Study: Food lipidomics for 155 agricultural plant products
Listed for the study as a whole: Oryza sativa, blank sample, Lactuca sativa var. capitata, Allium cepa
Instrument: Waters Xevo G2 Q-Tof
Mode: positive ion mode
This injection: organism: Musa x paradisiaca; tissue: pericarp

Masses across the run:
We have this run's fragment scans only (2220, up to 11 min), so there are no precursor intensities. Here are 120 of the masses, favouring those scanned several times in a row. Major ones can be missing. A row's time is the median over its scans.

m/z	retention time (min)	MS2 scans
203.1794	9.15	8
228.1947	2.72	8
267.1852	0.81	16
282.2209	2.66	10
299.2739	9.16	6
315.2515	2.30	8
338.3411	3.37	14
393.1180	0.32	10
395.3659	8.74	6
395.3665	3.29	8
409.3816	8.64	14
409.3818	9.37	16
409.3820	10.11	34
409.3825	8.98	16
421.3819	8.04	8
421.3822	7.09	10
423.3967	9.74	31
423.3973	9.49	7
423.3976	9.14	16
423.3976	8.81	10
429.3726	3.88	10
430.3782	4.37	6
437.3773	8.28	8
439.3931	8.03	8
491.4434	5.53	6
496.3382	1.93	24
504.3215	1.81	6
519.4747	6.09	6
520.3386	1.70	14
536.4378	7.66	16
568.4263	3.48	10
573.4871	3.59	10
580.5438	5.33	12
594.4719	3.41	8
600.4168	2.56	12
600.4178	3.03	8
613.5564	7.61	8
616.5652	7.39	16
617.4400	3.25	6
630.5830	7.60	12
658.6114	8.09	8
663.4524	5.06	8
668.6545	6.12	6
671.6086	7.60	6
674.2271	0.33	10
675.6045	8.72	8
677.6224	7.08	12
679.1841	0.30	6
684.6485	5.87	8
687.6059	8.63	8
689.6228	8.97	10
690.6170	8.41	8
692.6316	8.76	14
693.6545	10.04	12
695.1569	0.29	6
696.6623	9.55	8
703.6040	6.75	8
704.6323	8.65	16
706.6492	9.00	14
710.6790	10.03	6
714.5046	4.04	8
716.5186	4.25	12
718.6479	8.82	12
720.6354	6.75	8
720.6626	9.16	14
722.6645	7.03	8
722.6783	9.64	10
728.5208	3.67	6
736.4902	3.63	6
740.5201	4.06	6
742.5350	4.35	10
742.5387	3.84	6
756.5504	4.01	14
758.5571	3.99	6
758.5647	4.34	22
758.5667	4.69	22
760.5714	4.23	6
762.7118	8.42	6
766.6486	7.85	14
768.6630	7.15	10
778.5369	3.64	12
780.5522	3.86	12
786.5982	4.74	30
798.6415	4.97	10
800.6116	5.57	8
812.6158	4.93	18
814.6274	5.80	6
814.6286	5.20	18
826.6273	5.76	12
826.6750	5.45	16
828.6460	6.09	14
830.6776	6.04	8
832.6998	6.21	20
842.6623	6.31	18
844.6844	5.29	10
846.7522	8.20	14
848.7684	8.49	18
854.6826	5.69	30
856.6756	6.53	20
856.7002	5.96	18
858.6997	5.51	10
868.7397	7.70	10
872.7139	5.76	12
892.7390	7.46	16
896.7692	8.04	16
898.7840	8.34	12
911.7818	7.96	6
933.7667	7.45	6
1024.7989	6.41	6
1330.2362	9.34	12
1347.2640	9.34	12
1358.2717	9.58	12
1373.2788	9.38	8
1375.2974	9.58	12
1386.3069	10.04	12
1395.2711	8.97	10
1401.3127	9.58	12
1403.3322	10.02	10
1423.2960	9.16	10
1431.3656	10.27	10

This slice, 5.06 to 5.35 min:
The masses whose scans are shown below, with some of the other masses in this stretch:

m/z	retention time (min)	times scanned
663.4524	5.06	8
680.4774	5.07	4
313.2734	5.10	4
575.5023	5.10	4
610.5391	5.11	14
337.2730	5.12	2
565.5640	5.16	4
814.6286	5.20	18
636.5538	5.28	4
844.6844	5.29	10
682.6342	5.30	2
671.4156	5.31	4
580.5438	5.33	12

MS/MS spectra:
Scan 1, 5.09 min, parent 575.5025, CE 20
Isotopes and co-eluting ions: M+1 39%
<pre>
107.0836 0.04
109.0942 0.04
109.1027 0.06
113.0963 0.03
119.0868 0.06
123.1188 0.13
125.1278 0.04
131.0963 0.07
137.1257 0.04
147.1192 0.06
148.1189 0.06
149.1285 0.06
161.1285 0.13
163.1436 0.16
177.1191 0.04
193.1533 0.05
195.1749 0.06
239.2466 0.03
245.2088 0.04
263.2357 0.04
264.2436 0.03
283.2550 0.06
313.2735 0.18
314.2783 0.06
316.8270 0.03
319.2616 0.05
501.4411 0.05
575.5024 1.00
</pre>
Ion formula probably C37H67O4+.

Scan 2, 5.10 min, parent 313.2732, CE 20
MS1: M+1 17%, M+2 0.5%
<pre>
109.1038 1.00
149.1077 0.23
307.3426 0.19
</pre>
Ion formula C19H37O3+; adduct and structure open. Possibly formed in the source. Some main peaks are unassigned, so the spectrum may be mixed.

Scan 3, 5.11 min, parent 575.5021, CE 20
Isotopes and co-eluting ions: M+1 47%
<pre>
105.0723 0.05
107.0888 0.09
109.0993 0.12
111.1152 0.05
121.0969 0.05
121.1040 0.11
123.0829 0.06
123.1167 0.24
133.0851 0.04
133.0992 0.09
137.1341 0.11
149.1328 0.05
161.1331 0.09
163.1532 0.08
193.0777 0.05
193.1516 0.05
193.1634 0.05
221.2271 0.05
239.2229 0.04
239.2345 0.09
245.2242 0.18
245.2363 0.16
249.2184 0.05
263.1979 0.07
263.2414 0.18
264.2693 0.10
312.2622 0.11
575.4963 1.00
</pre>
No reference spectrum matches. No confident formula. By mass alone: 161.1331 C12H17+, 149.1328 C11H17+, 123.1167 C9H15+.

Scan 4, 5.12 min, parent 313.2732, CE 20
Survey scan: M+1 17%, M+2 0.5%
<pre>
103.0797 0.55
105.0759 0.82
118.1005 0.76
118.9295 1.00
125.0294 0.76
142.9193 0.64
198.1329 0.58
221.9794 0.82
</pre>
Ion formula probably C19H37O3+. Possibly formed in the source. Some main peaks are unassigned, so the spectrum may be mixed.

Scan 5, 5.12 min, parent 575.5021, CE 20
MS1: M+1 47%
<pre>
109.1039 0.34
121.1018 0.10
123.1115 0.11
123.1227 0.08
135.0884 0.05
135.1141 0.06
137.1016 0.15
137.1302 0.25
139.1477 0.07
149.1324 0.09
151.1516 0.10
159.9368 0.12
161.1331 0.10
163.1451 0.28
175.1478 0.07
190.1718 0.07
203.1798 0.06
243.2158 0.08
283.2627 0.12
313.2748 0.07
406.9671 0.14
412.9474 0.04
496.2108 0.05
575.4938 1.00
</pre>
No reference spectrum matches. No confident formula. By mass alone: 161.1331 C12H17+, 149.1324 C11H17+, 139.1477 C10H19+.

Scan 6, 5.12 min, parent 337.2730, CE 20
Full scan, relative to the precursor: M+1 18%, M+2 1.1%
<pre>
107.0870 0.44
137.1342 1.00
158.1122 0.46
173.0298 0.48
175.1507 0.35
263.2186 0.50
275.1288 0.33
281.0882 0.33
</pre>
Ion formula C21H37O3+; adduct and structure open. Possibly formed in the source. Some main peaks are unassigned, so the spectrum may be mixed.

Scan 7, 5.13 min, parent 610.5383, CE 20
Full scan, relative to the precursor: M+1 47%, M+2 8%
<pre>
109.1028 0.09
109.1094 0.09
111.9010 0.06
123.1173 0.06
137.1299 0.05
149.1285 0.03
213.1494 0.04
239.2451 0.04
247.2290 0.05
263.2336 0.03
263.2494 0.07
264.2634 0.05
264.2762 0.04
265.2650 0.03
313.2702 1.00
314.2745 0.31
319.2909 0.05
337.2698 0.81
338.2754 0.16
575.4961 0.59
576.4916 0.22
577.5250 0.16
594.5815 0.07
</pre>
Ion formula C37H72NO5+; adduct and structure open. This scan alone may not settle the call. Some main peaks are unassigned, so the spectrum may be mixed.

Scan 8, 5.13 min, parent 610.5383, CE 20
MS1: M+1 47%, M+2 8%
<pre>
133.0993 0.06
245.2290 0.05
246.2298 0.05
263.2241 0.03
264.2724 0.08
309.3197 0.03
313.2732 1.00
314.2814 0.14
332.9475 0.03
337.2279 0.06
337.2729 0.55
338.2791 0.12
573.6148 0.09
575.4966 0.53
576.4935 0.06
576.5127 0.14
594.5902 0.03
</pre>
Ion C37H72NO5+, likely [M+NH4]+ of C37H68O5; structure open. (p = 0.90). Class: Glycerolipids. This scan alone may not settle the call.
Peak assignments: 576.5127: C37H68O4+• | 337.2729: C21H37O3+ | 313.2732: C19H37O3+

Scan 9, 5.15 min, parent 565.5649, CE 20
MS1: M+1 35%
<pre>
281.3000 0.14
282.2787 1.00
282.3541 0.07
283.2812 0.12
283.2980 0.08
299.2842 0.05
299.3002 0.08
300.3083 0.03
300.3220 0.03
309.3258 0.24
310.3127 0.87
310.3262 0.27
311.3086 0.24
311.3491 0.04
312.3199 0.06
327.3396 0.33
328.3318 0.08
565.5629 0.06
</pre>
Ion formula probably C36H73N2O2+. (p = 0.65).
Ranked candidates for C36H72N2O2 [M+H]+: N-[2-(hexadecanoylamino)ethyl]octadecanamide, CCCCCCCCCCCCCCCCCC(=O)NCCNC(=O)CCCCCCCCCCCCCCC 0.33 | N-[4-(hexadecanoylamino)butyl]hexadecanamide, CCCCCCCCCCCCCCCC(=O)NCCCCNC(=O)CCCCCCCCCCCCCCC 0.16 | something else 0.51
Peak assignments: 565.5629: C36H73N2O2+ (precursor) | 310.3127: C20H40NO+ | 309.3258: C20H41N2+ | 283.2980: C19H39O+ | 282.2787: C18H36NO+

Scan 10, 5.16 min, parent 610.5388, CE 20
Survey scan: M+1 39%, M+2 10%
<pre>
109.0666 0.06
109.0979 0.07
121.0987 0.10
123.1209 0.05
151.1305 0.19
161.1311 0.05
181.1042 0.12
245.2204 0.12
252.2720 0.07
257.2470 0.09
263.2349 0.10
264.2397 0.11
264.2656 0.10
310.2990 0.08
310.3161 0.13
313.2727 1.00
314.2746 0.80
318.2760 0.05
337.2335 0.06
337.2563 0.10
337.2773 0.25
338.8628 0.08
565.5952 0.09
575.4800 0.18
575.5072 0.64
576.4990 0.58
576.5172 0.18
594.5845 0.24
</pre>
Ion formula C37H72NO5+; adduct and structure open. Some main peaks are unassigned, so the spectrum may be mixed.

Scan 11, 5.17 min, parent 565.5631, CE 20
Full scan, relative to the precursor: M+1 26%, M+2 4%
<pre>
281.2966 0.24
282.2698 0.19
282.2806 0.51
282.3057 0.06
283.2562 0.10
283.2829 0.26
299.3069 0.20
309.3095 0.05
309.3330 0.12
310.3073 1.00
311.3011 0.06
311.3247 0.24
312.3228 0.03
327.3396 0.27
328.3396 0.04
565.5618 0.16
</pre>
Ion formula C36H73N2O2+; adduct and structure open. This scan alone may not settle the call. Some main peaks are unassigned, so the spectrum may be mixed.

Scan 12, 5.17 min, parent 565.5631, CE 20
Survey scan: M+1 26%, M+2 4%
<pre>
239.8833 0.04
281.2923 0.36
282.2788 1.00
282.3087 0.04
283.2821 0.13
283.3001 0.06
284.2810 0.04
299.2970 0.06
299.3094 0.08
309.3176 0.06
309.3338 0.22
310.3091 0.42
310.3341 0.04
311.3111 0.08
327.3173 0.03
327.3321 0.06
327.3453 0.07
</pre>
[M+H]+ of C36H72N2O2; probably N-[2-(hexadecanoylamino)ethyl]octadecanamide, CCCCCCCCCCCCCCCCCC(=O)NCCNC(=O)CCCCCCCCCCCCCCC or a near isomer. (p = 0.74). Class: Fatty Acyls. This scan alone may not settle the call.
Peak assignments: 310.3091: C20H40NO+ | 283.3001: C19H39O+ | 282.2788: C18H36NO+

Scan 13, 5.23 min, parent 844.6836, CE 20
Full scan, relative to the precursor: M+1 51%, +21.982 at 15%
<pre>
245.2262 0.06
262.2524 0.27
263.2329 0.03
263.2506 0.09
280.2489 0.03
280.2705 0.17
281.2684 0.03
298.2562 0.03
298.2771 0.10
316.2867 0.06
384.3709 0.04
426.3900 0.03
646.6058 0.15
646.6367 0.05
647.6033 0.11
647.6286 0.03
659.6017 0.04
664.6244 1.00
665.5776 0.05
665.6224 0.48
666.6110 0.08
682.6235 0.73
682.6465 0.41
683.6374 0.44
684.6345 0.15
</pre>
Ion C48H94NO10+, likely [M+H]+ of C48H93NO10; structure open. (p = 0.93). Class: Sphingolipids.
Peak assignments: 683.6374: C46H83O3+ | 682.6235: C46H82O3+• | 665.6224: C46H81O2+ | 664.6244: C42H82NO4+ (loss of C6H12O6) | 647.6033: C45H77NO+• | 646.6058: C46H78O+• | 316.2867: C18H38NO3+ | 262.2524: C18H32N+ | 245.2262: C18H29+

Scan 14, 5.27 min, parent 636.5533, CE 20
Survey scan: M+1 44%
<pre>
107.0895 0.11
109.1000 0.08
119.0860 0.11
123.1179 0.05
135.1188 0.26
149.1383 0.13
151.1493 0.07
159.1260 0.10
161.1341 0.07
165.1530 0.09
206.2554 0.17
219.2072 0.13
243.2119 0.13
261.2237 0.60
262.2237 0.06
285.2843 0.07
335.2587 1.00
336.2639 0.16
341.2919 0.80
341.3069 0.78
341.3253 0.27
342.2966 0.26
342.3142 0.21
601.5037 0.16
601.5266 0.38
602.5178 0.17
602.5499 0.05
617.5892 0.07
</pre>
Ion formula C39H74NO5+; adduct and structure open. (p = 0.97). Class: Glycerolipids. This scan alone may not settle the call.
Peak assignments: 602.5178: C38H68NO4+ | 342.3142: C24H40N+ | 341.3069: C21H41O3+ | 335.2587: C21H35O3+ | 243.2119: C18H27+ | 151.1493: C11H19+ | 123.1179: C9H15+ | 119.0860: C9H11+

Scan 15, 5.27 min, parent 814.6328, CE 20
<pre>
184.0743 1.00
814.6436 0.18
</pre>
Ion C46H89NO8P+, likely [M+H]+ of C46H88NO8P; structure open. (p = 0.81). Class: Glycerophospholipids.
Peak assignments: 184.0743: C5H15NO4P+

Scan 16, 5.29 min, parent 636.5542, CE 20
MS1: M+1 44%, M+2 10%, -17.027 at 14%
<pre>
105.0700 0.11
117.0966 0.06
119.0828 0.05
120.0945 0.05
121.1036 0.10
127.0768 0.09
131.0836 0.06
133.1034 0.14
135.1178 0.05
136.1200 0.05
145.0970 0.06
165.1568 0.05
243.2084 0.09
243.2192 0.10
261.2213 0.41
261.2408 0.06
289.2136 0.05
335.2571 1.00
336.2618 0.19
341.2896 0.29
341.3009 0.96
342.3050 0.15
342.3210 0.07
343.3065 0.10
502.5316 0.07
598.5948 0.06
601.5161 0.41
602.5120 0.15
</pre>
Ion C39H74NO5+, likely [M+NH4]+ of C39H70O5; structure open. (p = 0.99). Class: Glycerolipids.
Peak assignments: 602.5120: C38H68NO4+ | 601.5161: C39H69O4+ (loss of H2O + NH3) | 502.5316: C35H68N+ (loss of C4H6O5) | 335.2571: C21H35O3+ | 261.2408: C15H33O3+ | 261.2213: C18H29O+ | 135.1178: C10H15+ | 105.0700: C8H9+

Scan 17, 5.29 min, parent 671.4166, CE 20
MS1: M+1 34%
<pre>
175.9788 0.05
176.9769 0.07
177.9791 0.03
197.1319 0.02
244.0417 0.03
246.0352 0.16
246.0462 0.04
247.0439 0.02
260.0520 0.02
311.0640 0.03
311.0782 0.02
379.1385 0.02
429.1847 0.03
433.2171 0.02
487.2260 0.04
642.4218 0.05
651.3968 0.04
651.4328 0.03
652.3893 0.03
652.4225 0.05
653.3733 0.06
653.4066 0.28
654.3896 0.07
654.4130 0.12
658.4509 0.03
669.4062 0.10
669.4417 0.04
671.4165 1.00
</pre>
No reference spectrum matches. No confident formula. Losses from the precursor: NH3 to 654.3896, H2O to 653.4066.

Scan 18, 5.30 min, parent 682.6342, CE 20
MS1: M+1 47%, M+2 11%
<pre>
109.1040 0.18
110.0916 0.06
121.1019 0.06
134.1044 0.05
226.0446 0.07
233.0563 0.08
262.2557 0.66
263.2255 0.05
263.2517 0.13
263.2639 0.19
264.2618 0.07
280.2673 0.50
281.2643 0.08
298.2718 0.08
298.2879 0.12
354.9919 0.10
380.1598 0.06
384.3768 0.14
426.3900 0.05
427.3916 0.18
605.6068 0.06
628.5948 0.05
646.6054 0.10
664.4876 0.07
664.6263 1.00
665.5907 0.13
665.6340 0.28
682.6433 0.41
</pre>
Tentatively the lipid Cer 42:1;O4 (C42H83NO5, [M+H]+).

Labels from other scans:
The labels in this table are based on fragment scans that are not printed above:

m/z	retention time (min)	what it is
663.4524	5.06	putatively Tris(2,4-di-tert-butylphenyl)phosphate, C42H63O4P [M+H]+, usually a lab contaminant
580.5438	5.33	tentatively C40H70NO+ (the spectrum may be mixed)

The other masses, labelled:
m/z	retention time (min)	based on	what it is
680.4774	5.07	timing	probably [M+NH4]+ of the molecule that gives 663.4524 (putatively Tris(2,4-di-tert-butylphenyl)phosphate), usually a lab contaminant
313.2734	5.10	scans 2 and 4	probably C19H37O3+ (the spectrum may be mixed)
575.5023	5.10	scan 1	tentatively C37H67O4+
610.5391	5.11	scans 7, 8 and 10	probably C37H68O5 [M+NH4]+
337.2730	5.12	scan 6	probably C21H37O3+ (the spectrum may be mixed)
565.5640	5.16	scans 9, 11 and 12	likely N-[2-(hexadecanoylamino)ethyl]octadecanamide or an isomer, C36H72N2O2 [M+H]+, usually a lab contaminant
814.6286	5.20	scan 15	probably C46H88NO8P [M+H]+
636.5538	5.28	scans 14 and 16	probably C39H70O5 [M+NH4]+
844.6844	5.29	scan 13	probably C48H93NO10 [M+H]+
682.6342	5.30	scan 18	tentatively Cer 42:1;O4, C42H83NO5 [M+H]+
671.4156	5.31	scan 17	unassigned

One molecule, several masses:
- At 5.06 min, 2 masses probably come from one molecule, putatively Tris(2,4-di-tert-butylphenyl)phosphate (C42H63O4P), usually a lab contaminant: 663.4524 [M+H]+ and 680.4774 [M+NH4]+.